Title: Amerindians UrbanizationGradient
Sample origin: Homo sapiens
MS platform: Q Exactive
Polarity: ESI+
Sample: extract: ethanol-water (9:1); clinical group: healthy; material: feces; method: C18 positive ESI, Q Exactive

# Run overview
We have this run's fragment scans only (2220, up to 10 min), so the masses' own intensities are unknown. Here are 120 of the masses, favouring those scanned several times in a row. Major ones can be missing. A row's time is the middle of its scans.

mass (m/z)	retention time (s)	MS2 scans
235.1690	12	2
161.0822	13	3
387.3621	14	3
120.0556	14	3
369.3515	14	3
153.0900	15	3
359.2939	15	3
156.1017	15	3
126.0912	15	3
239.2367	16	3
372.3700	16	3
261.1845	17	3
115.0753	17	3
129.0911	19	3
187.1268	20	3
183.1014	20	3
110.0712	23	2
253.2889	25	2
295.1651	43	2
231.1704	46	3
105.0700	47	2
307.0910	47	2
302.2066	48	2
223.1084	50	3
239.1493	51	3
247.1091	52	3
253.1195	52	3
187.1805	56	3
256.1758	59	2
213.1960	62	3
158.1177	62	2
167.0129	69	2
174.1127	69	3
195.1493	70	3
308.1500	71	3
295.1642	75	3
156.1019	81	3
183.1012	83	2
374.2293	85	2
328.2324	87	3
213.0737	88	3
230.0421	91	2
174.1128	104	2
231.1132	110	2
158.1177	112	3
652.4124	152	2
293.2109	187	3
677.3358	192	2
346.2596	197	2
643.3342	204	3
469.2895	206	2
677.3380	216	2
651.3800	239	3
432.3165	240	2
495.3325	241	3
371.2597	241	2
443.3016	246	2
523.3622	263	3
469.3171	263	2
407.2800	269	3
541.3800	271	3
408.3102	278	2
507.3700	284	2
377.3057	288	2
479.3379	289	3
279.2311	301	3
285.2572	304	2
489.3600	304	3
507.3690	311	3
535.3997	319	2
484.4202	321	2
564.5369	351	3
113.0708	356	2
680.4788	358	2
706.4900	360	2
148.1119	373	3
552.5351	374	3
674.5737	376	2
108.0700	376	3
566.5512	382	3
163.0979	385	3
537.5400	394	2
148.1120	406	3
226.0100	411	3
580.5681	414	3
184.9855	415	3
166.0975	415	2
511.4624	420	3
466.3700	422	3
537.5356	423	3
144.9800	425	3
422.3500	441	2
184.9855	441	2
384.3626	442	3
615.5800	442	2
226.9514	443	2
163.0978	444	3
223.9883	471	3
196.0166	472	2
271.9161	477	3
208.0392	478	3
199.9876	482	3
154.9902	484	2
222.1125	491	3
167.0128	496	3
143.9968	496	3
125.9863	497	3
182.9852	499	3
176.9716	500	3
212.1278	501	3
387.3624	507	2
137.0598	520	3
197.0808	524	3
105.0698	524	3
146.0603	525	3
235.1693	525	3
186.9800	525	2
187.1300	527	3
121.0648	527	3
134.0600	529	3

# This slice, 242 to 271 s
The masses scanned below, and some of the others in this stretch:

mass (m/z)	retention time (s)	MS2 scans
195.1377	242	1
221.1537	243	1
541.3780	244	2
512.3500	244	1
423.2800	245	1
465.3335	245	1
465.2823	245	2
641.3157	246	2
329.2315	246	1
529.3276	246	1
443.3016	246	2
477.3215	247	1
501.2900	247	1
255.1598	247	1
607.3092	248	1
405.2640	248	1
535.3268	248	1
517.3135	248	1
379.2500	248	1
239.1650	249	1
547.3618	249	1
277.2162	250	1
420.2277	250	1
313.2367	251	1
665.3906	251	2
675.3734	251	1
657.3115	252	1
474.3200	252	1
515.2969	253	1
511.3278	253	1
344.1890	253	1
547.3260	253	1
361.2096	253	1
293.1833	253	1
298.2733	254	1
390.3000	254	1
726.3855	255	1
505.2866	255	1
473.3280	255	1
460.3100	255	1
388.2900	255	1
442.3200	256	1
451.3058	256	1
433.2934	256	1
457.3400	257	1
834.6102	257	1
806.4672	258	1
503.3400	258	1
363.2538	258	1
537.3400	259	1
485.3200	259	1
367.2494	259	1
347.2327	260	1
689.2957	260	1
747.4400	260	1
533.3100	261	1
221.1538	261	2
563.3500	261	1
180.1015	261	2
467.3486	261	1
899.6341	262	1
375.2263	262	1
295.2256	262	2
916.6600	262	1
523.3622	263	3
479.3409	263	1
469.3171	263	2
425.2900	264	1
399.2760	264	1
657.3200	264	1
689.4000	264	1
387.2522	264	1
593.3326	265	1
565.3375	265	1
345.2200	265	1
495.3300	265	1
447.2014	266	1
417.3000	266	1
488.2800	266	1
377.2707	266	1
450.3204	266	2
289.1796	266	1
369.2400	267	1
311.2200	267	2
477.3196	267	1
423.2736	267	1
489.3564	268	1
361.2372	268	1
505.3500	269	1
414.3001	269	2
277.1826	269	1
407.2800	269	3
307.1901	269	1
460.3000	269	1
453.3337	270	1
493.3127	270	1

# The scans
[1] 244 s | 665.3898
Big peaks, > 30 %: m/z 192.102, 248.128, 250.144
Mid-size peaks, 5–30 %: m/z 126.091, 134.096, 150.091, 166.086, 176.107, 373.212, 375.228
By mass alone: 134.096 C9H12N+.

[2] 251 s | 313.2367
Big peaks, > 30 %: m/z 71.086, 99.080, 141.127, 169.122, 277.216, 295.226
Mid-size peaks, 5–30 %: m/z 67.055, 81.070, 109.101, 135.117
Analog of FA 18:2;O; mass difference +15.9949, +O. (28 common, 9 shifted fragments) Formula C18H32O4, [M+H]+. Reads as an extra oxygen (hydroxylated or oxidized form). The scaffold is a hypothesis.
Peak formulas, by exact mass:
67.055 C5H7+
71.086 C5H11+
81.070 C6H9+
99.080 C6H11O+
109.101 C8H13+
135.117 C10H15+ (loss of C8H18O4)
169.122 C10H17O2+ (loss of C8H16O2)
277.216 C18H29O2+ (loss of 2 H2O)
295.226 C18H31O3+ (loss of H2O)

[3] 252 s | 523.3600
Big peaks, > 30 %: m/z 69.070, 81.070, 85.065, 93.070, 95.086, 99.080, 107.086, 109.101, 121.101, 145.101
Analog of 2alpha,3beta,12alpha,21,24(R),25-Hexahydroxylanost-8-ene (CC(C)(O)C(O)CCC(CO)C1CCC2(C)C3=C(CC(O)C12C)C1(C)CC(O)C(O)C(C)(C)C1CC3); mass difference +13.9793, +O -H2. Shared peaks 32, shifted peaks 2. So [M+H]+ of C30H50O7. The formula is firmer than the structure.
Peak formulas, by exact mass:
69.070 C5H9+
81.070 C6H9+
85.065 C5H9O+
93.070 C7H9+
95.086 C7H11+
107.086 C8H11+
109.101 C8H13+
145.101 C11H13+

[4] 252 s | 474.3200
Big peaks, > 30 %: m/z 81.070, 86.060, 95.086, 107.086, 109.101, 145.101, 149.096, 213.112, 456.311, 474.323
Tentative composition C28H44NO5+.
Peak formulas, by exact mass:
81.070 C6H9+
86.060 C4H8NO+
95.086 C7H11+
107.086 C8H11+
109.101 C8H13+
145.101 C11H13+
149.096 C10H13O+
213.112 C11H17O4+
456.311 C28H42NO4+ (loss of H2O)
474.323 C28H44NO5+ precursor

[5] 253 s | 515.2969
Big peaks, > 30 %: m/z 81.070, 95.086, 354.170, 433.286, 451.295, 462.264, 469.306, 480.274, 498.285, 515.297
By mass alone: 95.086 C7H11+, 81.070 C6H9+.

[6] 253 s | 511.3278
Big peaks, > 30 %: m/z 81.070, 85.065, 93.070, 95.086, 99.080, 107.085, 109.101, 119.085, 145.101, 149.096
[M+H]+ of C28H46O8; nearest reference CC(CC(O)C(C)(O)C1CCC2(O)C3=CC(=O)C4CC(O)C(O)CC4(C)C3CCC12C)C(C)(O)CO, or a close isomer. Belongs to Lipids and lipid-like molecules > Steroids and steroid derivatives.
Peak formulas, by exact mass:
81.070 C6H9+
85.065 C5H9O+
93.070 C7H9+
95.086 C7H11+
99.080 C6H11O+
107.085 C8H11+
109.101 C8H13+
119.085 C9H11+
145.101 C11H13+
149.096 C10H13O+

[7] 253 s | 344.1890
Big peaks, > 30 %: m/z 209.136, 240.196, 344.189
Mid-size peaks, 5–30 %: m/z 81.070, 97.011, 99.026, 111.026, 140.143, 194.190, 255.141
Ion formula C17H30NO4S+; adduct and structure open. Likely class: Carboxylic acids and derivatives.
Peak formulas, by exact mass:
81.070 C6H9+
97.011 C5H5S+
99.026 C5H7S+
111.026 C6H7S+
140.143 C9H18N+
194.190 C13H24N+ (loss of C4H6O4S)
209.136 C13H21S+ (loss of C4H9NO4)
240.196 C14H26NO2+ (loss of C3H4O2S)
255.141 C14H23O2S+ (loss of C3H7NO2)
344.189 C17H30NO4S+ precursor

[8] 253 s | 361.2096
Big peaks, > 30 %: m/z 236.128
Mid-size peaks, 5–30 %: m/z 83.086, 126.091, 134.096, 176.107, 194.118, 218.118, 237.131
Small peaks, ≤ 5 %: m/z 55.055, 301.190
By mass alone: 134.096 C9H12N+, 83.086 C6H11+. Formula candidates: C20H29N2O4+ 0.13.

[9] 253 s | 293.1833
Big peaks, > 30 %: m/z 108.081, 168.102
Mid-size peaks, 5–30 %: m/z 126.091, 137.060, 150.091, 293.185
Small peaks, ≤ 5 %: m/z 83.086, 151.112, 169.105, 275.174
Ion formula C16H25N2O3+; adduct and structure open.
Peak formulas, by exact mass:
108.081 C7H10N+ (loss of C9H15NO3)
126.091 C7H12NO+ (loss of C9H13NO2)
137.060 C8H9O2+ (loss of C8H16N2O)
150.091 C9H12NO+ (loss of C7H13NO2)
168.102 C9H14NO2+ (loss of C7H11NO)
275.174 C16H23N2O2+ (loss of H2O)
293.185 C16H25N2O3+ precursor

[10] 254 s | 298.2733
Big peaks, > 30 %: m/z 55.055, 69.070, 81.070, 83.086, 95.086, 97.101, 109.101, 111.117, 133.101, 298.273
Ion formula C18H36NO2+; adduct and structure open.
Peak formulas, by exact mass:
55.055 C4H7+
69.070 C5H9+
81.070 C6H9+
83.086 C6H11+
95.086 C7H11+
97.101 C7H13+
109.101 C8H13+ (loss of C10H23NO2)
111.117 C8H15+ (loss of C10H21NO2)
133.101 C10H13+
298.273 C18H36NO2+ precursor

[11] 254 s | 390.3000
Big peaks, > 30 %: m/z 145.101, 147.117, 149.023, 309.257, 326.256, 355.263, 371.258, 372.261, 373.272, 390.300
Ion formula C24H40NO3+; adduct and structure open. Likely class: Steroids and steroid derivatives.
Peak formulas, by exact mass:
145.101 C11H13+
147.117 C11H15+
149.023 C8H5O3+
309.257 C23H33+
355.263 C24H35O2+ (loss of H2O + NH3)
373.272 C24H37O3+ (loss of NH3)
390.300 C24H40NO3+ precursor
Chance of each structure:
CC(CCC(=O)O)C1CCC2C3=CCC4CCCCC4(C)C3CC(=O)C21C as [M+NH4]+ (in silico), p=7%
CC(CCC(=O)O)C1CCC2C3CCC4CC(N)CCC4(C)C3CC(=O)C12C as [M+H]+ (in silico), p=3%
something else, p=90%

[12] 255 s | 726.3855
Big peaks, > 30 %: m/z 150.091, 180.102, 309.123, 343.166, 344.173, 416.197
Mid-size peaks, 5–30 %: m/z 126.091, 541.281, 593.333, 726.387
Tentative composition C41H52N5O7+.
Peak formulas, by exact mass:
126.091 C7H12NO+
150.091 C9H12NO+
180.102 C10H14NO2+
309.123 C18H17N2O3+
343.166 C19H23N2O4+
344.173 C17H22N5O3+
416.197 C25H26N3O3+
541.281 C32H37N4O4+ (loss of C9H15NO3)
593.333 C33H45N4O6+ (loss of C8H7NO)
726.387 C41H52N5O7+ precursor

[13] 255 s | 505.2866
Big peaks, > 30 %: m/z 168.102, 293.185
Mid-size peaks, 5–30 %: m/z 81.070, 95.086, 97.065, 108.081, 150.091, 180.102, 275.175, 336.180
By mass alone: 108.081 C7H10N+, 95.086 C7H11+, 81.070 C6H9+.

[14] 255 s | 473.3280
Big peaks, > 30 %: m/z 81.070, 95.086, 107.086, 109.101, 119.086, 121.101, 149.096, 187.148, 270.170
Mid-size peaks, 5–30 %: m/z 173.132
Ion C29H45O5+, likely [M+H]+ of C29H44O5; structure open.
Peak formulas, by exact mass:
81.070 C6H9+
95.086 C7H11+
107.086 C8H11+
109.101 C8H13+
119.086 C9H11+
149.096 C10H13O+
173.132 C13H17+
187.148 C14H19+

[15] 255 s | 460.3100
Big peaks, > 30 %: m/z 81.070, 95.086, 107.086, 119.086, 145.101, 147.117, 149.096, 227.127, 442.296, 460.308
By mass alone: 147.117 C11H15+, 145.101 C11H13+, 119.086 C9H11+, 107.086 C8H11+, 95.086 C7H11+, 81.070 C6H9+. Formula candidates: C24H46NO5S+ 0.43.

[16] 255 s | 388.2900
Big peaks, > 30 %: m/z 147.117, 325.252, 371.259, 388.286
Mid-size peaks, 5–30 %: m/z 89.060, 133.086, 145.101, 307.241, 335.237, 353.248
By mass alone: 147.117 C11H15+, 145.101 C11H13+, 89.060 C4H9O2+. Often a marker: 89.060 (polyethylene glycol unit); isomers are possible.

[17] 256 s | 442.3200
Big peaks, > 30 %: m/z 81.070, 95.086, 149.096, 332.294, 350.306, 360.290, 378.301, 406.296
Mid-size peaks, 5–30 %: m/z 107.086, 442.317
By mass alone: 107.086 C8H11+, 95.086 C7H11+, 81.070 C6H9+.

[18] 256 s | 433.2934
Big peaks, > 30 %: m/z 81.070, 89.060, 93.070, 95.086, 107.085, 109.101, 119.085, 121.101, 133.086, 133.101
Tentative composition C26H41O5+. This scan alone may not settle the call.
Peak formulas, by exact mass:
81.070 C6H9+
93.070 C7H9+
95.086 C7H11+
107.085 C8H11+
109.101 C8H13+
119.085 C9H11+
133.101 C10H13+

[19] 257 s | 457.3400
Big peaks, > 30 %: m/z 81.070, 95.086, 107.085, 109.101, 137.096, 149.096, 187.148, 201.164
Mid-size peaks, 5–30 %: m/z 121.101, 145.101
By mass alone: 145.101 C11H13+, 109.101 C8H13+, 107.085 C8H11+, 95.086 C7H11+, 81.070 C6H9+. Formula candidates: C28H45N2O3+ 0.12.

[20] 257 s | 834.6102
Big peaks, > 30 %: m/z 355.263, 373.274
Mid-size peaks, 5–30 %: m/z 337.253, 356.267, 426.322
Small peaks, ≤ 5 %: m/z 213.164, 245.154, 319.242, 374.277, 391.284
Ion formula C48H84NO10+; adduct and structure open.
Peak formulas, by exact mass:
319.242 C24H31+
337.253 C24H33O+
355.263 C24H35O2+
373.274 C24H37O3+
426.322 C24H44NO5+

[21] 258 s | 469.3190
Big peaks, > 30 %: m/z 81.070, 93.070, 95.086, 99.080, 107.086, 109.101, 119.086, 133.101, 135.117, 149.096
By mass alone: 135.117 C10H15+, 133.101 C10H13+, 119.086 C9H11+, 109.101 C8H13+, 107.086 C8H11+, 95.086 C7H11+, 93.070 C7H9+, 81.070 C6H9+. Formula candidates: C26H45O7+ 0.14.

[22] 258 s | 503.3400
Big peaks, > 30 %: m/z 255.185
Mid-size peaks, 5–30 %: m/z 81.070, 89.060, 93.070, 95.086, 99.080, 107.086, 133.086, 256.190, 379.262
Ion formula C30H47O6+; adduct and structure open. This scan alone may not settle the call. Much of the strong signal is not assigned to this ion.

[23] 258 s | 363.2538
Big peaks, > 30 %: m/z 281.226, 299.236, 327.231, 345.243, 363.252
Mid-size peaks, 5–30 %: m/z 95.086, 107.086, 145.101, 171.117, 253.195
Ion C22H35O4+, likely [M+H]+ of C22H34O4; structure open. Likely class: Steroids and steroid derivatives.
Peak formulas, by exact mass:
95.086 C7H11+
107.086 C8H11+
145.101 C11H13+
171.117 C13H15+ (loss of C9H20O4)
253.195 C19H25+
281.226 C21H29+
299.236 C21H31O+ (loss of CH2O2 + H2O)
327.231 C22H31O2+ (loss of 2 H2O)
345.243 C22H33O3+ (loss of H2O)
363.252 C22H35O4+ precursor
Chance of each structure:
Dinorhyocholic acid, CC(C(=O)O)C1CCC2C3C(O)C(O)C4CC(O)CCC4(C)C3CCC12C as [M+H-H2O]+, p=12%
CC1C(=O)OC2CC3C4CCC5CC(O)C(O)CC5(C)C4CCC3(C)C21 as [M+H]+, p=9%
CC(C(=O)O)C1CCC2C3CCC4CC(O)CCC4(C)C3C(=O)CC12C as [M+H]+, p=8%
Dinoravicholic acid, CC(C(=O)O)C1C(O)CC2C3C(O)CC4CC(O)CCC4(C)C3CCC21C as [M+H-H2O]+, p=7%
something else, p=64%

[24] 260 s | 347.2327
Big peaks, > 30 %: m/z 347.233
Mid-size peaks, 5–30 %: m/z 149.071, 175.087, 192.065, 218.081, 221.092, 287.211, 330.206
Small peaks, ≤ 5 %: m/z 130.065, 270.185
Ion formula C20H31N2O3+; adduct and structure open.
Peak formulas, by exact mass:
130.065 C9H8N+
149.071 C8H9N2O+ (loss of C12H22O2)
175.087 C10H11N2O+ (loss of C10H20O2)
192.065 C10H10NO3+ (loss of C10H21N)
218.081 C12H12NO3+ (loss of C8H19N)
221.092 C11H13N2O3+ (loss of C9H18)
270.185 C18H24NO+ (loss of C2H7NO2)
287.211 C18H27N2O+ (loss of C2H4O2)
330.206 C20H28NO3+ (loss of NH3)
347.233 C20H31N2O3+ precursor

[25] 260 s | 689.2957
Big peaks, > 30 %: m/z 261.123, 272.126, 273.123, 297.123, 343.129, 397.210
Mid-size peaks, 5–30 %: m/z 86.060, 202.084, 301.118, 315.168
By mass alone: 86.060 C4H8NO+.

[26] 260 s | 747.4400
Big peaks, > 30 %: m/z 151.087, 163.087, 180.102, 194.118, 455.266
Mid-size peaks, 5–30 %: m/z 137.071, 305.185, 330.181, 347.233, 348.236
Unassigned.

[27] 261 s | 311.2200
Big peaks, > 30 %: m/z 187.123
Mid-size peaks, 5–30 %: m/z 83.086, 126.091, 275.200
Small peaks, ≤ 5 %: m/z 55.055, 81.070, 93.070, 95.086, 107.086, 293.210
Tentative composition C18H31O4+. This scan alone may not settle the call. Much of the strong signal is not assigned to this ion.

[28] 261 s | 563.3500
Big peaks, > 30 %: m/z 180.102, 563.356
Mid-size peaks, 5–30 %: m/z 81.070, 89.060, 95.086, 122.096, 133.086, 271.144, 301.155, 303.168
By mass alone: 122.096 C8H12N+, 95.086 C7H11+, 89.060 C4H9O2+, 81.070 C6H9+. Often a marker: 89.060 (polyethylene glycol unit); isomers are possible.

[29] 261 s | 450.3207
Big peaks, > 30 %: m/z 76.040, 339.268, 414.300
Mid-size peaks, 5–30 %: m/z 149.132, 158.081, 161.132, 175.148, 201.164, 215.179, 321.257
[M+H]+, C26H43NO5, C1CC2C3C(O)CC4CC(O)CCC4(C)C3CCC2(C)C1C(C)CCC(=O)NCC(=O)O, Glycoursodeoxycholic acid [level 2] Stereochemistry is not determined.
Peak formulas, by exact mass:
76.040 C2H6NO2+
149.132 C11H17+
158.081 C7H12NO3+ (*C(C)CCC(=O)NCC(=O)O)
161.132 C12H17+
175.148 C13H19+
201.164 C15H21+
215.179 C16H23+
321.257 C24H33+
339.268 C24H35O+
414.300 C26H40NO3+ (loss of 2 H2O)

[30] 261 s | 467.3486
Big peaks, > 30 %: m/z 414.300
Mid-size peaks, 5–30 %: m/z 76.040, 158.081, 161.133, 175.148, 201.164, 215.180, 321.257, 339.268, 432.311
Comes out with scan 29, and together they fit one molecule, C26H43NO5, as [M+H]+ there and [M+NH4]+ here. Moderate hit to Glycoursodeoxycholic acid, CC(CCC(=O)NCC(=O)O)C1CCC2C3C(O)CC4CC(O)CCC4(C)C3CCC12C; C26H43NO5 as [M+NH4]+. The formula is firmer than the structure. Compound class: Lipids and lipid-like molecules > Steroids and steroid derivatives.
Peak formulas, by exact mass:
76.040 C2H6NO2+
158.081 C7H12NO3+
161.133 C12H17+
175.148 C13H19+
201.164 C15H21+
215.180 C16H23+
321.257 C24H33+
339.268 C24H35O+
414.300 C26H40NO3+ (loss of 2 H2O + NH3)
432.311 C26H42NO4+ (loss of H2O + NH3)

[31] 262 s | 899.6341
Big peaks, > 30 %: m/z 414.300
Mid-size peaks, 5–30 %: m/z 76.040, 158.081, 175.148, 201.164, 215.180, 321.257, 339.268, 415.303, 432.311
Comes out with scan 29, and together they fit one molecule, C26H43NO5, as [M+H]+ there and [2M+H]+ here. The ion is then C52H87N2O10+.
Peak formulas, by exact mass:
76.040 C2H6NO2+
158.081 C7H12NO3+
175.148 C13H19+
201.164 C15H21+
215.180 C16H23+
321.257 C24H33+
339.268 C24H35O+
414.300 C26H40NO3+
432.311 C26H42NO4+

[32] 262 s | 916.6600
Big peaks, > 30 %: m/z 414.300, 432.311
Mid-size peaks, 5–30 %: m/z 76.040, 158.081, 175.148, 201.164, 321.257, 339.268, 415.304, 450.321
Appears at about the same time as scan 29, and the two masses fit one molecule, C26H43NO5, as [M+H]+ there and [2M+NH4]+ here. The ion is then C52H90N3O10+.
Peak formulas, by exact mass:
76.040 C2H6NO2+
158.081 C7H12NO3+
175.148 C13H19+
201.164 C15H21+
321.257 C24H33+
339.268 C24H35O+
414.300 C26H40NO3+
432.311 C26H42NO4+
450.321 C26H44NO5+

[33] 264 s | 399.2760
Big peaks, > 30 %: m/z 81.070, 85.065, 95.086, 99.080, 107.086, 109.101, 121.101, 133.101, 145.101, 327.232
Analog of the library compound (CC1CCC2(CO)C(C(=O)O)=CCCC2C1(C)CCC(CO)CCO); mass difference +44.0262, +C2H4O. 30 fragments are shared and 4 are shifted. Likely C22H38O6, observed as [M+H]+. The link is tentative.
Peak formulas, by exact mass:
81.070 C6H9+
85.065 C5H9O+
95.086 C7H11+
107.086 C8H11+
109.101 C8H13+
133.101 C10H13+
145.101 C11H13+
327.232 C22H31O2+

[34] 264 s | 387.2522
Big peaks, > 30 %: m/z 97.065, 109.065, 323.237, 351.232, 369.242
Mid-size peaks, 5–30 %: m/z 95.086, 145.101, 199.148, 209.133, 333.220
Ion formula C24H35O4+; adduct and structure open.
Peak formulas, by exact mass:
95.086 C7H11+
97.065 C6H9O+
109.065 C7H9O+
145.101 C11H13+
199.148 C15H19+ (loss of C9H16O4)
209.133 C16H17+ (loss of C8H18O4)
323.237 C23H31O+ (loss of CH2O2 + H2O)
333.220 C24H29O+ (loss of 3 H2O)
351.232 C24H31O2+ (loss of 2 H2O)
369.242 C24H33O3+ (loss of H2O)

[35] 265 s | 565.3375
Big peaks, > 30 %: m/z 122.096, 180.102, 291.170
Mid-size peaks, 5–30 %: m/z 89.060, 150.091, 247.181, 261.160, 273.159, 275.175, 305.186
Tentative composition C32H45N4O5+. This scan alone may not settle the call.
Peak formulas, by exact mass:
122.096 C8H12N+
150.091 C9H12NO+
180.102 C10H14NO2+
247.181 C15H23N2O+
261.160 C15H21N2O2+
273.159 C16H21N2O2+
275.175 C16H23N2O2+
291.170 C16H23N2O3+
305.186 C17H25N2O3+

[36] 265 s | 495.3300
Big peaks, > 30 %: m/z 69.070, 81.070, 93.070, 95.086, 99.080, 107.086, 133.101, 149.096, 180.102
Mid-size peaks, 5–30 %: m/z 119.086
Ion formula C28H47O7+; adduct and structure open.
Peak formulas, by exact mass:
69.070 C5H9+
81.070 C6H9+
93.070 C7H9+
95.086 C7H11+
99.080 C6H11O+
107.086 C8H11+
119.086 C9H11+
133.101 C10H13+
149.096 C10H13O+
Chance of each structure for C28H46O7 [M+H]+:
Pladienolide A, CCC(O)C(C)C1OC1CC(C)C=CC=C(C)C1OC(=O)CC(O)CCC(C)(O)C(O)C=CC1C, p=10%
CCC(O)C(C)C1OC1CC(C)C=CC=CC1OC(=O)C(C)C(O)CCC(C)(O)C(O)C=CC1C, p=7%
CCC(O)C(C)C1OC1CC(C)(O)C=CC=C(C)C1OC(=O)CC(O)CCC(C)(O)CC=CC1C, p=4%
CCC(O)C(C)C1OC1CC(C)C=CC=C(C)C1OC(=O)CC(O)CCC(C)(O)CCC(=O)C1C, p=3%
something else, p=76%

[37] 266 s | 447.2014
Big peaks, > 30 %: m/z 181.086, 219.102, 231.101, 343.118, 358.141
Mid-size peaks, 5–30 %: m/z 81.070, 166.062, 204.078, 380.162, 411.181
[M+H]+ of C24H30O8. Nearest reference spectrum epiyangambin, COc1cc(C2OCC3C(c4cc(OC)c(OC)c(OC)c4)OCC23)cc(OC)c1OC; the fit is partial, so an isomer is as likely. Class: Lignans, neolignans and related compounds / Furanoid lignans.
Peak formulas, by exact mass:
166.062 C9H10O3+•
181.086 C10H13O3+
204.078 C12H12O3+•
219.102 C13H15O3+
231.101 C14H15O3+
343.118 C19H19O6+ (loss of C5H12O2)
358.141 C20H22O6+•
380.162 C23H24O5+•
411.181 C24H27O6+ (loss of 2 H2O)

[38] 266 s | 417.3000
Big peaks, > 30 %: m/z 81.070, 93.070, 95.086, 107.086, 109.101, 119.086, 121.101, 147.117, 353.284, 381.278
Ion formula C26H41O4+; adduct and structure open. Likely class: Steroids and steroid derivatives.
Peak formulas, by exact mass:
81.070 C6H9+
93.070 C7H9+
95.086 C7H11+
107.086 C8H11+
109.101 C8H13+
119.086 C9H11+
147.117 C11H15+
353.284 C25H37O+ (loss of CH2O2 + H2O)
381.278 C26H37O2+ (loss of 2 H2O)

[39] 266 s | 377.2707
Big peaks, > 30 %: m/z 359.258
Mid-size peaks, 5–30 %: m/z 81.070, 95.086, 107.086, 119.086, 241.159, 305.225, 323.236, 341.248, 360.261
Ion formula C23H37O4+; adduct and structure open.
Peak formulas, by exact mass:
81.070 C6H9+
95.086 C7H11+
107.086 C8H11+
119.086 C9H11+
305.225 C23H29+
323.236 C23H31O+ (loss of 3 H2O)
341.248 C23H33O2+ (loss of 2 H2O)
359.258 C23H35O3+ (loss of H2O)

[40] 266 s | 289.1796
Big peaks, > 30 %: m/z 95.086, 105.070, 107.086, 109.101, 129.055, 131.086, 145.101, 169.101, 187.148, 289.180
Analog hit: cholic acid | CC(CCC(=O)O)C1CCC2C3C(O)CC4CC(O)CCC4(C)C3CC(O)C12C | [M+H-2H2O]+ | delta -84.0939 | -C6H12. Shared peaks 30, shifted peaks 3. That gives C18H25O3+. The formula is firmer than the structure.
Peak formulas, by exact mass:
95.086 C7H11+ (loss of C11H14O3)
105.070 C8H9+ (loss of C10H16O3)
107.086 C8H11+ (loss of C10H14O3)
109.101 C8H13+ (loss of C10H12O3)
131.086 C10H11+ (loss of C8H14O3)
145.101 C11H13+ (loss of C7H12O3)
169.101 C13H13+ (loss of C5H12O3)
187.148 C14H19+ (loss of C4H6O3)
289.180 C18H25O3+ precursor

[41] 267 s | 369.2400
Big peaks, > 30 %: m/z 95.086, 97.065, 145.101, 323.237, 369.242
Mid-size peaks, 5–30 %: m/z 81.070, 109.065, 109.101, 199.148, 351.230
Ion formula C24H33O3+; adduct and structure open. Likely class: Steroids and steroid derivatives.
Peak formulas, by exact mass:
81.070 C6H9+
95.086 C7H11+
97.065 C6H9O+
109.065 C7H9O+
109.101 C8H13+
145.101 C11H13+
199.148 C15H19+ (loss of C9H14O3)
323.237 C23H31O+ (loss of CH2O2)
351.230 C24H31O2+ (loss of H2O)
369.242 C24H33O3+ precursor
Chance of each structure for C24H34O4 [M+H-H2O]+:
3,12-Dioxochol-4-en-24-oic Acid, CC(CCC(=O)O)C1CCC2C3CCC4=CC(=O)CCC4(C)C3CC(=O)C12C, p=17%
something else, p=83%

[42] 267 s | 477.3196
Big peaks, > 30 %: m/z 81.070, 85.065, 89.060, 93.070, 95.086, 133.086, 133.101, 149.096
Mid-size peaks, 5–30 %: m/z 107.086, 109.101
Ion formula C28H45O6+; adduct and structure open. Likely class: Prenol lipids.
Peak formulas, by exact mass:
81.070 C6H9+
85.065 C5H9O+
93.070 C7H9+
95.086 C7H11+
107.086 C8H11+
109.101 C8H13+
133.101 C10H13+
149.096 C10H13O+

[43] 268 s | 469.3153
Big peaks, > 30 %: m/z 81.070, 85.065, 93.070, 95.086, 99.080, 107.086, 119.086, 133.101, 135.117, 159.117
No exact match. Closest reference: Ecdysterone, CC(C)(O)CCC(O)C(C)(O)C1CCC2(O)C3=CC(=O)C4CC(O)C(O)CC4(C)C3CCC12C ([M+H]+ 481.3160), shifted by -12.0000 (-C). 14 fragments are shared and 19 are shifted. That gives C26H44O7 ([M+H]+). Treat the relationship as a lead only.
Peak formulas, by exact mass:
81.070 C6H9+
85.065 C5H9O+
93.070 C7H9+
95.086 C7H11+
99.080 C6H11O+
107.086 C8H11+
119.086 C9H11+
133.101 C10H13+
135.117 C10H15+
159.117 C12H15+

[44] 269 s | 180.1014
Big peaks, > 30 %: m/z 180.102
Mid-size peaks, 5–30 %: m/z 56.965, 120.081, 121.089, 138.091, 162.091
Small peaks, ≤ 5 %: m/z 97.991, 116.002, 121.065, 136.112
Ion formula C10H14NO2+; adduct and structure open.
Peak formulas, by exact mass:
120.081 C8H10N+ (loss of C2H4O2)
121.065 C8H9O+ (loss of C2H5NO)
136.112 C9H14N+ (loss of CO2)
138.091 C8H12NO+ (loss of C2H2O)
162.091 C10H12NO+ (loss of H2O)
180.102 C10H14NO2+ precursor

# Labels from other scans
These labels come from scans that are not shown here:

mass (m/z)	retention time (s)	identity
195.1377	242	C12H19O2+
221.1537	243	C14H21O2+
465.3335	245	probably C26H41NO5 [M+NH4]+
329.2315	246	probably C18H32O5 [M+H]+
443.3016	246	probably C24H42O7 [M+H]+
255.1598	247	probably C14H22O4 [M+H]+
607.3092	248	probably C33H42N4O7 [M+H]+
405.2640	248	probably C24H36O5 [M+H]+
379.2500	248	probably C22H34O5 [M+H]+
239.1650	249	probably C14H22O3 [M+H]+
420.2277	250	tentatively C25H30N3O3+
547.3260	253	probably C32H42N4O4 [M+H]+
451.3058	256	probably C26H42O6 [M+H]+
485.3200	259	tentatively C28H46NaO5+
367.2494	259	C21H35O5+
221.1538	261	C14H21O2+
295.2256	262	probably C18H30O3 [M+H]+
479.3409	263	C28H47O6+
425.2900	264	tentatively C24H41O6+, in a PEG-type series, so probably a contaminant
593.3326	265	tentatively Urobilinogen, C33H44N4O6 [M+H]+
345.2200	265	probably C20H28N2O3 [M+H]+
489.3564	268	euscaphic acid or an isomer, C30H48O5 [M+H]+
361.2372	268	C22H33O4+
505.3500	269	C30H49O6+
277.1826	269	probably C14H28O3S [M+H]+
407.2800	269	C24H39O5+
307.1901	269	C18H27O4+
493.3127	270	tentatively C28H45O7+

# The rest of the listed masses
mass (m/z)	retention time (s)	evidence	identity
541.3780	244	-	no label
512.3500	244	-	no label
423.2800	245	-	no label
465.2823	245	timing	probably [M+Na]+ of the molecule that gives 443.3016 (C24H42O7)
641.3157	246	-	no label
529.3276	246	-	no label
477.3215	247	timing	probably [2M+H]+ of the molecule that gives 239.1650 (C14H22O3)
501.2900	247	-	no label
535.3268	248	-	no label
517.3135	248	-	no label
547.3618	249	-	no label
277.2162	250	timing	probably [M+H-2H2O]+ of the molecule that gives 313.2367 (C18H32O4)
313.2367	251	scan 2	probably C18H32O4 [M+H]+
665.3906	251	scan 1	no label
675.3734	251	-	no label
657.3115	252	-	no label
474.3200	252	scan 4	tentatively C28H44NO5+
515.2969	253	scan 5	no label
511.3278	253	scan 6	tentatively CC(CC(O)C(C)(O)C1CCC2(O)C3=CC(=O)C4CC(O)C(O)CC4(C)C3CCC12C)C(C)(O)CO or an isomer, C28H46O8 [M+H]+
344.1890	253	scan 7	C17H30NO4S+
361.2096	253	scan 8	no label
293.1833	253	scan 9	C16H25N2O3+
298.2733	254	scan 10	C18H36NO2+
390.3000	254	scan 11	C24H40NO3+
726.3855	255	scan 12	tentatively C41H52N5O7+
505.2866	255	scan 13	no label
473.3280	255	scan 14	probably C29H44O5 [M+H]+
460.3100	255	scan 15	no label
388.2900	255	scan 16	no label
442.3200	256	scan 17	no label
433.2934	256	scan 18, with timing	probably [M+H-H2O]+ of the molecule that gives 451.3058 (C26H42O6)
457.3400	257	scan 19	no label
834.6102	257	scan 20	C48H84NO10+
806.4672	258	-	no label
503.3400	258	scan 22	probably C30H47O6+ (the spectrum may be mixed)
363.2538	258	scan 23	probably C22H34O4 [M+H]+
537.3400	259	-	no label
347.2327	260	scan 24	C20H31N2O3+
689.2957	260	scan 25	no label
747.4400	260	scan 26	no label
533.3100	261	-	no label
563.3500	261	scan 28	no label
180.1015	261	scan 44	C10H14NO2+
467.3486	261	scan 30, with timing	probably [M+NH4]+ of the molecule that gives 450.3204 (putatively Glycoursodeoxycholic acid)
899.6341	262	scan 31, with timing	probably [2M+H]+ of the molecule that gives 450.3204 (putatively Glycoursodeoxycholic acid)
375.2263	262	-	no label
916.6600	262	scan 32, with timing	probably [2M+NH4]+ of the molecule that gives 450.3204 (putatively Glycoursodeoxycholic acid)
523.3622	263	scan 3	probably C30H50O7 [M+H]+
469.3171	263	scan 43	probably C26H44O7 [M+H]+, in a PEG-type series, so probably a contaminant
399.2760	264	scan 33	probably C22H38O6 [M+H]+
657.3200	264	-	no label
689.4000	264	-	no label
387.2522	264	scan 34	C24H35O4+
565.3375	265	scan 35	tentatively C32H45N4O5+
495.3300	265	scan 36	C28H47O7+
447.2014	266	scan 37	tentatively epiyangambin or an isomer, C24H30O8 [M+H]+
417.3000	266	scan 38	C26H41O4+
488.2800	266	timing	probably [M+K]+ of the molecule that gives 450.3204 (putatively Glycoursodeoxycholic acid)
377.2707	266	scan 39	C23H37O4+
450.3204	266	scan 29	putatively Glycoursodeoxycholic acid, C26H43NO5 [M+H]+
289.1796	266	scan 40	C18H25O3+
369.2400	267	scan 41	C24H33O3+
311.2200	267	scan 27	tentatively C18H31O4+ (the spectrum may be mixed)
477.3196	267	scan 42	C28H45O6+
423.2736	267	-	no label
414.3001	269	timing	probably [M+H-2H2O]+ of the molecule that gives 450.3204 (putatively Glycoursodeoxycholic acid)
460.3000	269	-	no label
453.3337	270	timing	probably [M+H-2H2O]+ of the molecule that gives 489.3564 (euscaphic acid or an isomer)

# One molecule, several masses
- At 246 s, 2 masses probably come from one molecule, C24H42O7: 443.3016 [M+H]+ and 465.2823 [M+Na]+.
- At 249 s, 2 masses probably come from one molecule, C14H22O3: 239.1650 [M+H]+ and 477.3215 [2M+H]+.
- At 251 s, 2 masses probably come from one molecule, C18H32O4: 313.2367 [M+H]+ and 277.2162 [M+H-2H2O]+.
- At 256 s, 2 masses probably come from one molecule, C26H42O6: 451.3058 [M+H]+ and 433.2934 [M+H-H2O]+.
- At 266 s, 6 masses probably come from one molecule, putatively Glycoursodeoxycholic acid (C26H43NO5): 450.3204 [M+H]+, 467.3486 [M+NH4]+, 488.2800 [M+K]+, 414.3001 [M+H-2H2O]+, 899.6341 [2M+H]+ and 916.6600 [2M+NH4]+.
- At 268 s, 2 masses probably come from one molecule, euscaphic acid or an isomer (C30H48O5): 489.3564 [M+H]+ and 453.3337 [M+H-2H2O]+.